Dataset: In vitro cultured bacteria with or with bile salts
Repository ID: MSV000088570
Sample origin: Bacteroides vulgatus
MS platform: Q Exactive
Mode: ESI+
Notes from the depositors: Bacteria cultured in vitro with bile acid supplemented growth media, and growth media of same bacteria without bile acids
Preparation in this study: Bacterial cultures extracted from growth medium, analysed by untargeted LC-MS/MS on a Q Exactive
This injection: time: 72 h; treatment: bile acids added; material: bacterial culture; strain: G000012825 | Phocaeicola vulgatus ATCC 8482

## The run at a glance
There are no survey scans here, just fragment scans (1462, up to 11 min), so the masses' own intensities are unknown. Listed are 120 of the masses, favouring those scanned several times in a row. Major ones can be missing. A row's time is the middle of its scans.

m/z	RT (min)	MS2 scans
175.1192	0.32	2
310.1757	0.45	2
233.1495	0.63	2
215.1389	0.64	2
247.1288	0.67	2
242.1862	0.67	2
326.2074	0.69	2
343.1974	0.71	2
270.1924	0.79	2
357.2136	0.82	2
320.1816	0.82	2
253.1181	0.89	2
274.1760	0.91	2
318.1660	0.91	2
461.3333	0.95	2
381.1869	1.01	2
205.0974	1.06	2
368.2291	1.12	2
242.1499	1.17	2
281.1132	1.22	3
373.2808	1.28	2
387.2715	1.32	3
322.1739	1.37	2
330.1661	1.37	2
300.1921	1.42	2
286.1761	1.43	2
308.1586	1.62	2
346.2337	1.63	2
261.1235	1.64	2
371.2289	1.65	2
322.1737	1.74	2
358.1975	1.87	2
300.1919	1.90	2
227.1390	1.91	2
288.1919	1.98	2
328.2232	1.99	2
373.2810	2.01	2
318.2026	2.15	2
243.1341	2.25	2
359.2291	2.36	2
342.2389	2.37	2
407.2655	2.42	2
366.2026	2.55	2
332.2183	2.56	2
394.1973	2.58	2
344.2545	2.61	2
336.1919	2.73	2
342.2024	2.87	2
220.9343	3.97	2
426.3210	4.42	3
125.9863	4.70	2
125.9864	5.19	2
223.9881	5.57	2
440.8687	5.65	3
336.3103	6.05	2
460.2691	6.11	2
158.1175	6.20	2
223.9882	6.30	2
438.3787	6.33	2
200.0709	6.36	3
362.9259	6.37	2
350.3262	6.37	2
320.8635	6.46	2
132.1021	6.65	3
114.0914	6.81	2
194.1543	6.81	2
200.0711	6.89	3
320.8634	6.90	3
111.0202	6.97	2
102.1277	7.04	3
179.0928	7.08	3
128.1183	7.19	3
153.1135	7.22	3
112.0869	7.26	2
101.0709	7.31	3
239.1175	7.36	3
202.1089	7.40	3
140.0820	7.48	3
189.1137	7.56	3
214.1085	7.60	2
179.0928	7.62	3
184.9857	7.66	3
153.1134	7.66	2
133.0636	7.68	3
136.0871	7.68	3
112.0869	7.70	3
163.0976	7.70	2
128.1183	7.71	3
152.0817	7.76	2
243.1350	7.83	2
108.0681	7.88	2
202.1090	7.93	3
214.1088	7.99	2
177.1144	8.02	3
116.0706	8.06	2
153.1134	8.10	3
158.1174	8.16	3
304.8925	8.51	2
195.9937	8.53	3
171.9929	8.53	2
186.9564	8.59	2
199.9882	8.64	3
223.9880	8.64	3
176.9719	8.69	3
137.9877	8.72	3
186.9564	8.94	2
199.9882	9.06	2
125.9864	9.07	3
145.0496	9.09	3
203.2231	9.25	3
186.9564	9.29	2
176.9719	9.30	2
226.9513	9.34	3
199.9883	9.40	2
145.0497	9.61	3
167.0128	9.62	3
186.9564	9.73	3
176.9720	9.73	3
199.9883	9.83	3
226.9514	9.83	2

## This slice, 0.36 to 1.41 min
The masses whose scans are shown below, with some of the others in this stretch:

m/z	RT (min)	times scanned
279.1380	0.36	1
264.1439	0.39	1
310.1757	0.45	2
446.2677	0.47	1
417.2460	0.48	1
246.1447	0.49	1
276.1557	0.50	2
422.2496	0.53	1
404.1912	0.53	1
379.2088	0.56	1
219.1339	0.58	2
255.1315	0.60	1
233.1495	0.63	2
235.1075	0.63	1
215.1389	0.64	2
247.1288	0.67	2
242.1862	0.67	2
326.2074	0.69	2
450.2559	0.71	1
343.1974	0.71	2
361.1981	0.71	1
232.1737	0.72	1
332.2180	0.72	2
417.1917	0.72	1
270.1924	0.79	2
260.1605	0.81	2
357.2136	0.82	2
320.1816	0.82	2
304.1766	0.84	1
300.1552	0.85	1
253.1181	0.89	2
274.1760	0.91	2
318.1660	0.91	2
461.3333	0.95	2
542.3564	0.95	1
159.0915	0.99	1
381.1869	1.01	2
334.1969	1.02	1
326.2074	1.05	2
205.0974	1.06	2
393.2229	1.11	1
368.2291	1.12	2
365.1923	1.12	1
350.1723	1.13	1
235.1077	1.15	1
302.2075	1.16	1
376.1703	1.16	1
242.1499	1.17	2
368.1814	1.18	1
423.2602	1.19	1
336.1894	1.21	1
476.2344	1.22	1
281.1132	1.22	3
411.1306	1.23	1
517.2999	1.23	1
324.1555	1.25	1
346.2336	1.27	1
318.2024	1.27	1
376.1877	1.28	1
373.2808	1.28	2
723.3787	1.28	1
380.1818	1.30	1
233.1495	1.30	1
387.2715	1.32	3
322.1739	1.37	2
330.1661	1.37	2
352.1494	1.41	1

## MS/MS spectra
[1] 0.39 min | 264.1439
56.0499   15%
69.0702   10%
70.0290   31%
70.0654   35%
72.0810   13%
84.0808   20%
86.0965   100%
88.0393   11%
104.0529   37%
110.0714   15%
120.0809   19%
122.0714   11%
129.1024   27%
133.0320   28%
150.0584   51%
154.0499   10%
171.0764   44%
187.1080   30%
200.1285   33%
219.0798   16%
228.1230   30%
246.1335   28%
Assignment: Ion C11H22NO6+, likely [M+H]+ of C11H21NO6; structure open. (p = 0.87). Likely class: Carboxylic acids and derivatives. This scan alone may not settle the call.
Annotated peaks:
  56.0499 C3H6N+
  69.0702 C5H9+
  70.0290 C3H4NO+
  70.0654 C4H8N+
  72.0810 C4H10N+
  84.0808 C5H10N+
  86.0965 C5H12N+
  88.0393 C3H6NO2+
  120.0809 C8H10N+
  200.1285 C10H18NO3+
  228.1230 C11H18NO4+
  246.1335 C11H20NO5+
Candidates for C11H21NO6 [M+H]+, with the chance of each:
  CC(C)CC(NCC(=O)C(O)C(O)CO)C(=O)O (0.16)
  CC(C)CC(NCC1(O)OCC(O)C1O)C(=O)O (in silico) (0.04)
  something else (0.80)

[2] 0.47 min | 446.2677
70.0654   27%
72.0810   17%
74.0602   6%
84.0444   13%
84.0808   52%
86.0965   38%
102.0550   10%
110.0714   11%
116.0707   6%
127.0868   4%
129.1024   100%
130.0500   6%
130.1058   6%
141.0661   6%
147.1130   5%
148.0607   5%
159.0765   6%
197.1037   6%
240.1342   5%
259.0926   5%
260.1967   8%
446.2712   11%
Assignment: By mass alone: 159.0765 C6H11N2O3+, 148.0607 C5H10NO4+, 141.0661 C6H9N2O2+, 130.0500 C5H8NO3+, 129.1024 C6H13N2O+, 116.0707 C5H10NO2+, 110.0714 C5H8N3+, 102.0550 C4H8NO2+, 86.0965 C5H12N+, 84.0808 C5H10N+, 84.0444 C4H6NO+, 74.0602 C3H8NO+, 72.0810 C4H10N+, 70.0654 C4H8N+. Commonly read as 86.0965 (leucine or isoleucine immonium), 84.0808 (lysine or pipecolate immonium), 70.0654 (proline immonium), though other structures fit. No formula scored well. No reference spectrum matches.

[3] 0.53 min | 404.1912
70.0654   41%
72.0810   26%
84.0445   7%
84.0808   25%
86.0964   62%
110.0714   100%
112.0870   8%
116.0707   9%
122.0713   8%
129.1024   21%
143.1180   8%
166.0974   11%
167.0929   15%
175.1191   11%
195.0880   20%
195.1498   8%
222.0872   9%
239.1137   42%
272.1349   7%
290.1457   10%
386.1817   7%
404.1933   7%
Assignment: Tentatively CC(O)C(NC(=O)C(N)Cc1cnc[nH]1)C(=O)NC(Cc1ccccc1)C(=O)O or a related isomer (C19H25N5O5, [M+H]+). (p = 0.63). Likely class: Polypeptides. This scan alone may not settle the call.
Annotated peaks:
  70.0654 C4H8N+
  72.0810 C4H10N+
  84.0445 C4H6NO+
  84.0808 C5H10N+
  86.0964 C5H12N+
  110.0714 C5H8N3+
  112.0870 C5H10N3+
  116.0707 C5H10NO2+
  122.0713 C6H8N3+
  129.1024 C6H13N2O+
  143.1180 C7H15N2O+
  166.0974 C8H12N3O+
  167.0929 C7H11N4O+
  175.1191 C6H15N4O2+
  195.0880 C8H11N4O2+
  195.1498 C11H19N2O+
  222.0872 C10H12N3O3+
  239.1137 C10H15N4O3+
  272.1349 C10H18N5O4+
  290.1457 C10H20N5O5+
  386.1817 C19H24N5O4+
  404.1933 precursor

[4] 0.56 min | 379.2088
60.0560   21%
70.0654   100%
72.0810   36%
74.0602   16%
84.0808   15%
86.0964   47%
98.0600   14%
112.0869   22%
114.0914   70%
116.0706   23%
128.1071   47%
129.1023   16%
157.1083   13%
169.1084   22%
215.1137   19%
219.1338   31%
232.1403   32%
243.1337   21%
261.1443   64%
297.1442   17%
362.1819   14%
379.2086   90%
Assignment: Tentatively Arg-Gly-Phe, NC(N)=NCCCC(N)C(=O)NCC(=O)NC(Cc1ccccc1)C(=O)O or a related isomer (C17H26N6O4, [M+H]+). (p = 0.68). Likely class: Polypeptides.
Annotated peaks:
  70.0654 C4H8N+
  72.0810 C4H10N+
  74.0602 C3H8NO+
  84.0808 C5H10N+
  86.0964 C5H12N+
  98.0600 C5H8NO+
  112.0869 C5H10N3+
  114.0914 C6H12NO+
  116.0706 C5H10NO2+
  128.1071 C7H14NO+
  129.1023 C6H13N2O+
  157.1083 C6H13N4O+
  169.1084 C7H13N4O+
  215.1137 C8H15N4O3+
  219.1338 C9H19N2O4+
  232.1403 C8H18N5O3+
  243.1337 C11H19N2O4+
  297.1442 C12H19N5O4+•
  362.1819 C17H24N5O4+
  379.2086 precursor

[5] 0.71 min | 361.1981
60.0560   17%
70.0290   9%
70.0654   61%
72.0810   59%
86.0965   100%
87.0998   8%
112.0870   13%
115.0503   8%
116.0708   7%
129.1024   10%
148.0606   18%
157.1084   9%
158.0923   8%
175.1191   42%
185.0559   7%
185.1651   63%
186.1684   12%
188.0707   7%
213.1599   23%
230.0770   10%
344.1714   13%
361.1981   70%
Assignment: Tentative composition C17H25N6O3+. (p = 0.69). Likely class: Carboxylic acids and derivatives.
Annotated peaks:
  70.0290 C3H4NO+
  70.0654 C4H8N+
  72.0810 C4H10N+
  86.0965 C5H12N+
  112.0870 C5H10N3+
  115.0503 C4H7N2O2+
  116.0708 C5H10NO2+
  129.1024 C6H13N2O+
  157.1084 C6H13N4O+
  158.0923 C6H12N3O2+
  175.1191 C6H15N4O2+
  185.1651 C10H21N2O+
  188.0707 C11H10NO2+
  213.1599 C11H21N2O2+
  344.1714 C17H22N5O3+
  361.1981 precursor
Candidates for C17H24N6O3 [M+H]+, with the chance of each:
  N=C(N)NCCCC(N)C(=O)NC(Cc1c[nH]c2ccccc12)C(=O)O (0.39)
  tryptophylarginine, NC(N)=NCCCC(NC(=O)C(N)Cc1c[nH]c2ccccc12)C(=O)O (0.03)
  something else (0.58)

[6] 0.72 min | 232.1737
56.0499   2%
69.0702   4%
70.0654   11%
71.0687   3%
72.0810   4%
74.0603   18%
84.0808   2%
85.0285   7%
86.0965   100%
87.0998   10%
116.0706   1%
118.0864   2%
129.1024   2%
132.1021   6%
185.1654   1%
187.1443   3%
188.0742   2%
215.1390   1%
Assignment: Tentatively ValylIsoleucine, CCC(C)C(NC(=O)C(N)C(C)C)C(=O)O or a related isomer (C11H22N2O3, [M+H]+). (p = 0.68) Likely class: Carboxylic acids and derivatives. The selected precursor is its M+1 isotope peak.

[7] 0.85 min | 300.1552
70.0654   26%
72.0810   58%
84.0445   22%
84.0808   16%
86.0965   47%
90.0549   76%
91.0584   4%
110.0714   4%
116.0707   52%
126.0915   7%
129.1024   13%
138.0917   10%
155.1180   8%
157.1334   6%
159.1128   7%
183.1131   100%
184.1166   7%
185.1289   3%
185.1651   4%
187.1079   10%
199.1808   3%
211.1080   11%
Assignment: Ion C13H22N3O5+, likely [M+H]+ of C13H21N3O5; structure open. (p = 0.83).
Annotated peaks:
  70.0654 C4H8N+
  72.0810 C4H10N+
  84.0445 C4H6NO+
  84.0808 C5H10N+
  86.0965 C5H12N+
  90.0549 C3H8NO2+
  116.0707 C5H10NO2+
  126.0915 C7H12NO+
  129.1024 C6H13N2O+
  138.0917 C8H12NO+
  155.1180 C8H15N2O+
  157.1334 C8H17N2O+
  159.1128 C7H15N2O2+
  183.1131 C9H15N2O2+
  187.1079 C8H15N2O3+
  211.1080 C10H15N2O3+
Candidates for C13H21N3O5 [M+H]+, with the chance of each:
  CC(NC(=O)C(NC(=O)C1CCC(=O)N1)C(C)C)C(=O)O (in silico) (0.11)
  CC(NC(=O)C1CCC(=O)N1)C(=O)NC(C(=O)O)C(C)C (in silico) (0.03)
  something else (0.86)

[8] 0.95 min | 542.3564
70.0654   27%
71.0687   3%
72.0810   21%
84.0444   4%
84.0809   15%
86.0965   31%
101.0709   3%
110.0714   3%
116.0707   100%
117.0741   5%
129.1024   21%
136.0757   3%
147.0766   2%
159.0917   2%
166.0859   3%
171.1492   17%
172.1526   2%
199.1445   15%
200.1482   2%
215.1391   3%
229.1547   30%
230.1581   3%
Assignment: By mass alone: 171.1492 C9H19N2O+, 129.1024 C6H13N2O+, 116.0707 C5H10NO2+, 86.0965 C5H12N+, 84.0809 C5H10N+, 72.0810 C4H10N+, 70.0654 C4H8N+. Commonly read as 86.0965 (leucine or isoleucine immonium), 84.0809 (lysine or pipecolate immonium), 70.0654 (proline immonium), though other structures fit. No formula scored well. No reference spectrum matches.

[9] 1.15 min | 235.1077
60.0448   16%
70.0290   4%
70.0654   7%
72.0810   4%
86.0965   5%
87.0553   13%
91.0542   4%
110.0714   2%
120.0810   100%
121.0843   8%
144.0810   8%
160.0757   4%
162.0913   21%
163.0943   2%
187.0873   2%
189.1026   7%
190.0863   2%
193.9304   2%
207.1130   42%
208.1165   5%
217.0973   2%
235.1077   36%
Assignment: Tentatively CYCLO(-PHE-SER), O=C1NC(Cc2ccccc2)C(=O)NC1CO or a related isomer (C12H14N2O3, [M+H]+). (p = 0.62). Likely class: Carboxylic acids and derivatives.
Annotated peaks:
  60.0448 C2H6NO+
  70.0654 C4H8N+
  87.0553 C3H7N2O+
  120.0810 C8H10N+
  144.0810 C10H10N+
  160.0757 C10H10NO+
  162.0913 C10H12NO+
  189.1026 C11H13N2O+
  207.1130 C11H15N2O2+
  235.1077 precursor

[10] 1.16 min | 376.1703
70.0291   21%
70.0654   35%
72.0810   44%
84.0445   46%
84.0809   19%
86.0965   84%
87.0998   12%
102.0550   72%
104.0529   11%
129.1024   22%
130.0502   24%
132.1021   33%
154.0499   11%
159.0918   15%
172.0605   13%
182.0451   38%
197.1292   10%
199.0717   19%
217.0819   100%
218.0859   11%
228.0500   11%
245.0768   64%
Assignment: Ion C15H26N3O8+, likely [M+H]+ of C15H25N3O8; structure open. (p = 0.98).
Annotated peaks:
  70.0291 C3H4NO+
  70.0654 C4H8N+
  72.0810 C4H10N+
  84.0445 C4H6NO+
  84.0809 C5H10N+
  86.0965 C5H12N+
  102.0550 C4H8NO2+
  129.1024 C6H13N2O+
  130.0502 C5H8NO3+
  132.1021 C6H14NO2+
  154.0499 C7H8NO3+
  159.0918 C10H11N2+
  172.0605 C7H10NO4+
  182.0451 C8H8NO4+
  197.1292 C10H17N2O2+
  199.0717 C8H11N2O4+
  217.0819 C8H13N2O5+
  228.0500 C9H10NO6+
  245.0768 C9H13N2O6+
Candidates for C15H25N3O8 [M+H]+, with the chance of each:
  Asp-Glu-Ile, CCC(C)C(NC(=O)C(CCC(=O)O)NC(=O)C(N)CC(=O)O)C(=O)O (0.09)
  Asp-Glu-Leu, CC(C)CC(NC(=O)C(CCC(=O)O)NC(=O)C(N)CC(=O)O)C(=O)O (0.08)
  something else (0.83)

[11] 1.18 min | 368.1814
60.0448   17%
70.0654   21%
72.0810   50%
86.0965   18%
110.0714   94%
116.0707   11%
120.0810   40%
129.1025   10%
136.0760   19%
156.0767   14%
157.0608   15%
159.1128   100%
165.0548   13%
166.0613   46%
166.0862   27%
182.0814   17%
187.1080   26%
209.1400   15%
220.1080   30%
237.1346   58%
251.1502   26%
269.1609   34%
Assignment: Tentatively Ser-Val-Tyr, CC(C)C(NC(=O)C(N)CO)C(=O)NC(Cc1ccc(O)cc1)C(=O)O or a related isomer (C17H25N3O6, [M+H]+). This scan alone may not settle the call. (p = 0.50).
Annotated peaks:
  60.0448 C2H6NO+
  70.0654 C4H8N+
  72.0810 C4H10N+
  86.0965 C5H12N+
  110.0714 C5H8N3+
  116.0707 C5H10NO2+
  120.0810 C8H10N+
  129.1025 C6H13N2O+
  136.0760 C8H10NO+
  156.0767 C6H10N3O2+
  157.0608 C6H9N2O3+
  159.1128 C7H15N2O2+
  165.0548 C9H9O3+
  166.0613 C7H8N3O2+
  166.0862 C9H12NO2+
  182.0814 C9H12NO3+
  187.1080 C8H15N2O3+
  220.1080 C11H14N3O2+
Candidates for C17H25N3O6 [M+H]+, with the chance of each:
  Ser-Val-Tyr, CC(C)C(NC(=O)C(N)CO)C(=O)NC(Cc1ccc(O)cc1)C(=O)O (0.26)
  Val-Ser-Tyr, CC(C)C(N)C(=O)NC(CO)C(=O)NC(Cc1ccc(O)cc1)C(=O)O (0.07)
  something else (0.67)

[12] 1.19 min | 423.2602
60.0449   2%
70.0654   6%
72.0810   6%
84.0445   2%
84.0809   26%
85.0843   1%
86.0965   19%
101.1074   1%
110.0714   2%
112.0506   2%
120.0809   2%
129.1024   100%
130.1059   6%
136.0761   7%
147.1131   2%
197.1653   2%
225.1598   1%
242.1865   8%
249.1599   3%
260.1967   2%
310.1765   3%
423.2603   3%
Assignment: Tentatively Lys-Leu-Tyr, CC(C)CC(NC(=O)C(N)CCCCN)C(=O)NC(Cc1ccc(O)cc1)C(=O)O or a related isomer (C21H34N4O5, [M+H]+). (p = 0.53). Likely class: Polypeptides.
Annotated peaks:
  70.0654 C4H8N+
  72.0810 C4H10N+
  84.0809 C5H10N+
  86.0965 C5H12N+
  129.1024 C6H13N2O+
  136.0761 C8H10NO+
  242.1865 C12H24N3O2+
  423.2603 precursor
Candidates for C21H34N4O5 [M+H]+, with the chance of each:
  Lys-Leu-Tyr, CC(C)CC(NC(=O)C(N)CCCCN)C(=O)NC(Cc1ccc(O)cc1)C(=O)O (0.24)
  Lys-Ile-Tyr, CCC(C)C(NC(=O)C(N)CCCCN)C(=O)NC(Cc1ccc(O)cc1)C(=O)O (0.13)
  Leu-Lys-Tyr, CC(C)CC(N)C(=O)NC(CCCCN)C(=O)NC(Cc1ccc(O)cc1)C(=O)O (0.11)
  something else (0.52)

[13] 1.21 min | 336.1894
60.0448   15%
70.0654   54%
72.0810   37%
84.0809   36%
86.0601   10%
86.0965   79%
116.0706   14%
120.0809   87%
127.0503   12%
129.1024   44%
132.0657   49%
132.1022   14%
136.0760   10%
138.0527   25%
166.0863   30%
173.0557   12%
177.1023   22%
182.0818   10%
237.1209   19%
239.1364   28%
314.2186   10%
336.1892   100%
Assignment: Tentatively Pro-Val-Val, CC(C)C(NC(=O)C(NC(=O)C1CCCN1)C(C)C)C(=O)O or a related isomer (C15H27N3O4, [M+Na]+). This ion alone may not settle the call. (p = 0.55).
Annotated peaks:
  60.0448 C2H6NO+
  70.0654 C4H8N+
  72.0810 C4H10N+
  84.0809 C5H10N+
  86.0601 C4H8NO+
  86.0965 C5H12N+
  116.0706 C5H10NO2+
  120.0809 C8H10N+
  127.0503 C5H7N2O2+
  129.1024 C6H13N2O+
  132.0657 C5H10NO3+
  132.1022 C6H14NO2+
  136.0760 C8H10NO+
  138.0527 C5H9NNaO2+
  166.0863 C9H12NO2+
  173.0557 C6H9N2O4+
  177.1023 C10H13N2O+
  182.0818 C9H12NO3+
  237.1209 C10H18N2NaO3+
  239.1364 C10H20N2NaO3+
  336.1892 precursor

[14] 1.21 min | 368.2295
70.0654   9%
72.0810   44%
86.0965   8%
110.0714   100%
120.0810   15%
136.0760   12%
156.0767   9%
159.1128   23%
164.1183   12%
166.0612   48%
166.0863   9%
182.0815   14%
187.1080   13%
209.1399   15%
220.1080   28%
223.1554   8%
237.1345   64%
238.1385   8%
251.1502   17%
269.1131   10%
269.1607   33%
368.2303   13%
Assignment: Ion C17H30N5O4+, likely [M+H]+ of C17H29N5O4; structure open. (p = 0.97). Likely class: Polypeptides.
Annotated peaks:
  70.0654 C4H8N+
  72.0810 C4H10N+
  86.0965 C5H12N+
  110.0714 C5H8N3+
  120.0810 C8H10N+
  136.0760 C8H10NO+
  156.0767 C6H10N3O2+
  159.1128 C7H15N2O2+
  164.1183 C9H14N3+
  166.0612 C7H8N3O2+
  166.0863 C9H12NO2+
  182.0815 C9H12NO3+
  187.1080 C8H15N2O3+
  209.1399 C10H17N4O+
  220.1080 C11H14N3O2+
  223.1554 C11H19N4O+
  237.1345 C11H17N4O2+
  251.1502 C12H19N4O2+
  269.1607 C12H21N4O3+
  368.2303 precursor
Candidates for C17H29N5O4 [M+H]+, with the chance of each:
  CCC(C)C(NC(=O)C(Cc1cnc[nH]1)NC(=O)C(N)C(C)C)C(=O)O (0.14)
  CC(C)CC(NC(=O)C(Cc1cnc[nH]1)NC(=O)C(N)C(C)C)C(=O)O (0.07)
  something else (0.79)

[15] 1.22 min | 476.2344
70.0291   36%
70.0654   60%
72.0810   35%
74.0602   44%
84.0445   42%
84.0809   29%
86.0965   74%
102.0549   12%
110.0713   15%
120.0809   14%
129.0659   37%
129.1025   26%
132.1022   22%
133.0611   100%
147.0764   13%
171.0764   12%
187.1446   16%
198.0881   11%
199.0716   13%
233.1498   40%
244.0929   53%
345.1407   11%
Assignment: Ion C19H34N5O9+, likely [M+H]+ of C19H33N5O9; structure open. (p = 0.85).
Annotated peaks:
  70.0291 C3H4NO+
  70.0654 C4H8N+
  72.0810 C4H10N+
  74.0602 C3H8NO+
  84.0445 C4H6NO+
  84.0809 C5H10N+
  86.0965 C5H12N+
  102.0549 C4H8NO2+
  110.0713 C5H8N3+
  120.0809 C8H10N+
  129.0659 C5H9N2O2+
  129.1025 C6H13N2O+
  132.1022 C6H14NO2+
  133.0611 C4H9N2O3+
  147.0764 C5H11N2O3+
  171.0764 C7H11N2O3+
  187.1446 C9H19N2O2+
  198.0881 C8H12N3O3+
  199.0716 C8H11N2O4+
  233.1498 C10H21N2O4+
  244.0929 C9H14N3O5+
  345.1407 C13H21N4O7+

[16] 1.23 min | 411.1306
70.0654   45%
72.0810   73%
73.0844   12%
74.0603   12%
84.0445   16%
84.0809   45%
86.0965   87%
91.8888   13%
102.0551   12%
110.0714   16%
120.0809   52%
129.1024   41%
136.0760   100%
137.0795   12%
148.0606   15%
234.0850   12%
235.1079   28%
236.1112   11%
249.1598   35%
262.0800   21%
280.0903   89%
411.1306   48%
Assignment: Tentative composition C15H24N4NaO6S+. (p = 0.64).
Annotated peaks:
  70.0654 C4H8N+
  72.0810 C4H10N+
  74.0603 C3H8NO+
  84.0445 C4H6NO+
  84.0809 C5H10N+
  86.0965 C5H12N+
  102.0551 C4H8NO2+
  110.0714 C5H8N3+
  120.0809 C8H10N+
  129.1024 C6H13N2O+
  136.0760 C8H10NO+
  148.0606 C5H10NO4+
  234.0850 C9H13N3NaO3+
  235.1079 C12H15N2O3+
  249.1598 C14H21N2O2+
  262.0800 C10H13N3NaO4+
  280.0903 C10H15N3NaO5+
  411.1306 precursor
Candidates for C15H24N4O6S [M+Na]+, with the chance of each:
  CSCCC(NC(=O)C(CCC(N)=O)NC(=O)C1CCC(=O)N1)C(=O)O (in silico) (0.16)
  something else (0.84)

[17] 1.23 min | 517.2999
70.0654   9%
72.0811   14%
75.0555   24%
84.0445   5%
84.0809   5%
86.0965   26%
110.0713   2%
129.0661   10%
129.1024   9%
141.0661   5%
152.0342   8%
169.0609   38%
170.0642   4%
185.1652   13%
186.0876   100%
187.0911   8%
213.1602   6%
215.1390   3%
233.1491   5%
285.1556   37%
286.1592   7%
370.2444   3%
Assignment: By mass alone: 169.0609 C7H9N2O3+, 141.0661 C6H9N2O2+, 129.1024 C6H13N2O+, 129.0661 C5H9N2O2+, 86.0965 C5H12N+, 75.0555 C2H7N2O+, 72.0811 C4H10N+, 70.0654 C4H8N+. Commonly read as 86.0965 (leucine or isoleucine immonium), though other structures fit. No formula scored well. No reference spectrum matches.

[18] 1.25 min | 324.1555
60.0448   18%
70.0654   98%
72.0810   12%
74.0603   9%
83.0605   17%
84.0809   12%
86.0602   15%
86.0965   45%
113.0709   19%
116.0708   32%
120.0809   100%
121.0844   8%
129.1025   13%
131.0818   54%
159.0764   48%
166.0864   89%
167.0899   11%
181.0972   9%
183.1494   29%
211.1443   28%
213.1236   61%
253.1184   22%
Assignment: Tentatively Ala-Ser-Phe, CC(N)C(=O)NC(CO)C(=O)NC(Cc1ccccc1)C(=O)O or a related isomer (C15H21N3O5, [M+H]+). This scan alone may not settle the call. (p = 0.66).
Annotated peaks:
  60.0448 C2H6NO+
  70.0654 C4H8N+
  72.0810 C4H10N+
  74.0603 C3H8NO+
  83.0605 C4H7N2+
  84.0809 C5H10N+
  86.0602 C4H8NO+
  86.0965 C5H12N+
  113.0709 C5H9N2O+
  116.0708 C5H10NO2+
  120.0809 C8H10N+
  129.1025 C6H13N2O+
  131.0818 C5H11N2O2+
  159.0764 C6H11N2O3+
  166.0864 C9H12NO2+
  181.0972 C9H13N2O2+
  183.1494 C10H19N2O+
  211.1443 C11H19N2O2+
  213.1236 C10H17N2O3+
  253.1184 C12H17N2O4+

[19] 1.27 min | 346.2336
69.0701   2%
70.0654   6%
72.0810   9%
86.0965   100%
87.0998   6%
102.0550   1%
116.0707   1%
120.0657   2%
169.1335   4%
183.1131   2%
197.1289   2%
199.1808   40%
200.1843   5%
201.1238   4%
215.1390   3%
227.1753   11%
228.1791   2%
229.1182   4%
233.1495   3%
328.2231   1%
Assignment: Tentatively Leu-Leu-Thr, CC(C)CC(N)C(=O)NC(CC(C)C)C(=O)NC(C(=O)O)C(C)O or a related isomer (C16H31N3O5, [M+H]+). (p = 0.51). Likely class: Polypeptides.
Annotated peaks:
  70.0654 C4H8N+
  72.0810 C4H10N+
  86.0965 C5H12N+
  169.1335 C9H17N2O+
  199.1808 C11H23N2O+
  227.1753 C12H23N2O2+
  229.1182 C10H17N2O4+

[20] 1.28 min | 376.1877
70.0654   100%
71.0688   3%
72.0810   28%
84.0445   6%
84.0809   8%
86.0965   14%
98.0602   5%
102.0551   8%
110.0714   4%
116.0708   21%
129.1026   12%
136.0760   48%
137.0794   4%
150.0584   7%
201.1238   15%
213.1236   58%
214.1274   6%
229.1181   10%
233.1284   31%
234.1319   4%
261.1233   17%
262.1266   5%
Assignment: Tentatively Tyr-Pro-Pro, NC(Cc1ccc(O)cc1)C(=O)N1CCCC1C(=O)N1CCCC1C(=O)O or a related isomer (C19H25N3O5, [M+H]+). (p = 0.56). Likely class: Polypeptides.
Annotated peaks:
  70.0654 C4H8N+
  72.0810 C4H10N+
  84.0445 C4H6NO+
  84.0809 C5H10N+
  86.0965 C5H12N+
  98.0602 C5H8NO+
  102.0551 C4H8NO2+
  110.0714 C5H8N3+
  116.0708 C5H10NO2+
  129.1026 C6H13N2O+
  136.0760 C8H10NO+
  201.1238 C9H17N2O3+
  213.1236 C10H17N2O3+
  229.1181 C10H17N2O4+
  233.1284 C13H17N2O2+
  261.1233 C14H17N2O3+

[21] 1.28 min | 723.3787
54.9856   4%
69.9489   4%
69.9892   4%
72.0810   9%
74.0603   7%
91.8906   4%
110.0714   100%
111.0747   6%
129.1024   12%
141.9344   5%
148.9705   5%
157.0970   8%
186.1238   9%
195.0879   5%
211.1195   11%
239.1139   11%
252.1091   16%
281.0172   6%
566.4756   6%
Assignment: By mass alone: 157.0970 C7H13N2O2+, 129.1024 C6H13N2O+, 110.0714 C5H8N3+, 74.0603 C3H8NO+, 72.0810 C4H10N+. Commonly read as 110.0714 (histidine immonium), though other structures fit. No formula scored well. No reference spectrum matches.

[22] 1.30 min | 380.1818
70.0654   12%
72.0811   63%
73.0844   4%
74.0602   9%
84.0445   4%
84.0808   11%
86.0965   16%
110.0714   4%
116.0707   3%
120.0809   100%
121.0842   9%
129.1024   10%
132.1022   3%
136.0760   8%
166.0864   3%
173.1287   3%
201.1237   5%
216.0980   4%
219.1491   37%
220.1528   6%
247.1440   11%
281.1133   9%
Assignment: [M+H]+ of C18H25N3O6; probably Val-Phe-Asp, CC(C)C(N)C(=O)NC(Cc1ccccc1)C(=O)NC(CC(=O)O)C(=O)O or a near isomer. (p = 0.71). Likely class: Polypeptides.
Annotated peaks:
  70.0654 C4H8N+
  72.0811 C4H10N+
  74.0602 C3H8NO+
  84.0445 C4H6NO+
  84.0808 C5H10N+
  86.0965 C5H12N+
  120.0809 C8H10N+
  129.1024 C6H13N2O+
  136.0760 C8H10NO+
  201.1237 C9H17N2O3+
  216.0980 C8H14N3O4+
  219.1491 C13H19N2O+
  247.1440 C14H19N2O2+
  281.1133 C13H17N2O5+

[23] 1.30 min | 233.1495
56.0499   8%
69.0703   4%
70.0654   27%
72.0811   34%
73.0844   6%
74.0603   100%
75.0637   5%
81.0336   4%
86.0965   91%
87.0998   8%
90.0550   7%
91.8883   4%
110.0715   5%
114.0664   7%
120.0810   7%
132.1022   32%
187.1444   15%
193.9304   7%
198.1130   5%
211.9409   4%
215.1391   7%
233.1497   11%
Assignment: Ion C10H21N2O4+, likely [M+H]+ of C10H20N2O4; structure open. (p = 0.98). Likely class: Carboxylic acids and derivatives.
Annotated peaks:
  56.0499 C3H6N+
  70.0654 C4H8N+
  72.0811 C4H10N+
  74.0603 C3H8NO+
  81.0336 C5H5O+
  86.0965 C5H12N+
  90.0550 C3H8NO2+
  120.0810 C8H10N+
  132.1022 C6H14NO2+
  187.1444 C9H19N2O2+
  198.1130 C10H16NO3+
  215.1391 C10H19N2O3+
  233.1497 precursor
Candidates for C10H20N2O4 [M+H]+, with the chance of each:
  Threonylleucine, CC(C)CC(NC(=O)C(N)C(C)O)C(=O)O (0.07)
  Thr-Ile, CCC(C)C(NC(=O)C(N)C(C)O)C(=O)O (0.06)
  something else (0.87)

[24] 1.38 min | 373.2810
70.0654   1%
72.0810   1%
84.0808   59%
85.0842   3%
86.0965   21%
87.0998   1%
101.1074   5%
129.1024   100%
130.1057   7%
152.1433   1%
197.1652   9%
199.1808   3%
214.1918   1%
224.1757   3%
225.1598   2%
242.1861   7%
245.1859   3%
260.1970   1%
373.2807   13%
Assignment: Tentatively Leu-Lys-Leu, CC(C)CC(N)C(=O)NC(CCCCN)C(=O)NC(CC(C)C)C(=O)O or a related isomer (C18H36N4O4, [M+H]+). (p = 0.52). Likely class: Polypeptides.
Annotated peaks:
  84.0808 C5H10N+
  86.0965 C5H12N+
  101.1074 C5H13N2+
  129.1024 C6H13N2O+
  197.1652 C11H21N2O+
  242.1861 C12H24N3O2+
  373.2807 precursor

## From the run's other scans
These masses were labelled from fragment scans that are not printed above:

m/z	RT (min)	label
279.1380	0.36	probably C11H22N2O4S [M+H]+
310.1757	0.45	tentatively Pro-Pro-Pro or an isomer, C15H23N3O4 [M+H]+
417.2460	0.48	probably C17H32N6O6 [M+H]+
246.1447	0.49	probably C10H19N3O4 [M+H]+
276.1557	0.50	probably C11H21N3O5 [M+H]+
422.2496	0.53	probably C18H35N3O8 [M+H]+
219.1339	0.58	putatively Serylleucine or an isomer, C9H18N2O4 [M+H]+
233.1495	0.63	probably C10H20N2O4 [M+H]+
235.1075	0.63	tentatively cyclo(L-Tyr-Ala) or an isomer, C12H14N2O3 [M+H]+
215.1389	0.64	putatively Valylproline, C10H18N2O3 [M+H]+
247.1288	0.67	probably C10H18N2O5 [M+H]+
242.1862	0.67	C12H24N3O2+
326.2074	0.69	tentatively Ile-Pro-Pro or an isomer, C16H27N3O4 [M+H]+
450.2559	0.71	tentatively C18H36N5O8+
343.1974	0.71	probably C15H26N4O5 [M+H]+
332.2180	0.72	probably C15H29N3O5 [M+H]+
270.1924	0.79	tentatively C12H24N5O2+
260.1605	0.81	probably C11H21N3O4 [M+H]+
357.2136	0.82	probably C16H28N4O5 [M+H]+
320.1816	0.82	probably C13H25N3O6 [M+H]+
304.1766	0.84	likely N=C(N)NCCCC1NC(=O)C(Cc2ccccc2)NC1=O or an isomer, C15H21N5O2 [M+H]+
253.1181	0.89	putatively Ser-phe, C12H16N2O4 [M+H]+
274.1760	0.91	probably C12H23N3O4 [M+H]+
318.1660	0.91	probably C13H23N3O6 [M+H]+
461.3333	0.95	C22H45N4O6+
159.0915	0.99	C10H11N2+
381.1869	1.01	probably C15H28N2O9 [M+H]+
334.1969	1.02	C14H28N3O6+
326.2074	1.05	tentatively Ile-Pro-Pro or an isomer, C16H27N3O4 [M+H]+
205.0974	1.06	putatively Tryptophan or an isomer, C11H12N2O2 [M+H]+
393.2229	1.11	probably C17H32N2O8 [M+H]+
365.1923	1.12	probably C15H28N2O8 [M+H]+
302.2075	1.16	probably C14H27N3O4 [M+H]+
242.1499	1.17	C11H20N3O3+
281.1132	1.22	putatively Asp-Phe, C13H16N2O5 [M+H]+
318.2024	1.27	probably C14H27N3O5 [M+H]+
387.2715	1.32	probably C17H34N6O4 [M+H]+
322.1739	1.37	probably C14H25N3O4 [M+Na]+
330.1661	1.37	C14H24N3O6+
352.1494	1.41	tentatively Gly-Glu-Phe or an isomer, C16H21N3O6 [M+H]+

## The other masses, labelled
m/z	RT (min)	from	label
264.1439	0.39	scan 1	probably C11H21NO6 [M+H]+
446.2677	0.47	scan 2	unknown
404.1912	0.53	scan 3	tentatively CC(O)C(NC(=O)C(N)Cc1cnc[nH]1)C(=O)NC(Cc1ccccc1)C(=O)O or an isomer, C19H25N5O5 [M+H]+
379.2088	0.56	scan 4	tentatively Arg-Gly-Phe or an isomer, C17H26N6O4 [M+H]+
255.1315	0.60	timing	probably [M+Na]+ of the molecule that gives 233.1495 (C10H20N2O4)
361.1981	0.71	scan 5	tentatively C17H25N6O3+
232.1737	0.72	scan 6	perhaps an isotope peak of C11H23N2O3+
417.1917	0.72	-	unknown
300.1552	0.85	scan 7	probably C13H21N3O5 [M+H]+
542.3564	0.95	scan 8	unknown
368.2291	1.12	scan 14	probably C17H29N5O4 [M+H]+
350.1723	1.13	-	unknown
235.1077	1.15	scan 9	tentatively CYCLO(-PHE-SER) or an isomer, C12H14N2O3 [M+H]+
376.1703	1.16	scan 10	probably C15H25N3O8 [M+H]+
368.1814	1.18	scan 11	tentatively Ser-Val-Tyr or an isomer, C17H25N3O6 [M+H]+
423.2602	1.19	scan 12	tentatively Lys-Leu-Tyr or an isomer, C21H34N4O5 [M+H]+
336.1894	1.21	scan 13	tentatively Pro-Val-Val or an isomer, C15H27N3O4 [M+Na]+
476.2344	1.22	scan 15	probably C19H33N5O9 [M+H]+
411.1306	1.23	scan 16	tentatively C15H24N4NaO6S+
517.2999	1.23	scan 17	unknown
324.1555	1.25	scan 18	tentatively Ala-Ser-Phe or an isomer, C15H21N3O5 [M+H]+
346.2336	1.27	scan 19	tentatively Leu-Leu-Thr or an isomer, C16H31N3O5 [M+H]+
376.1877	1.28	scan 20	tentatively Tyr-Pro-Pro or an isomer, C19H25N3O5 [M+H]+
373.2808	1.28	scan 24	tentatively Leu-Lys-Leu or an isomer, C18H36N4O4 [M+H]+
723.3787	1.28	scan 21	unknown
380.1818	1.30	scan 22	likely Val-Phe-Asp or an isomer, C18H25N3O6 [M+H]+
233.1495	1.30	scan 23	probably C10H20N2O4 [M+H]+

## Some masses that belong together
- At 0.63 min, 2 masses probably come from one molecule, C10H20N2O4: 233.1495 [M+H]+ and 255.1315 [M+Na]+.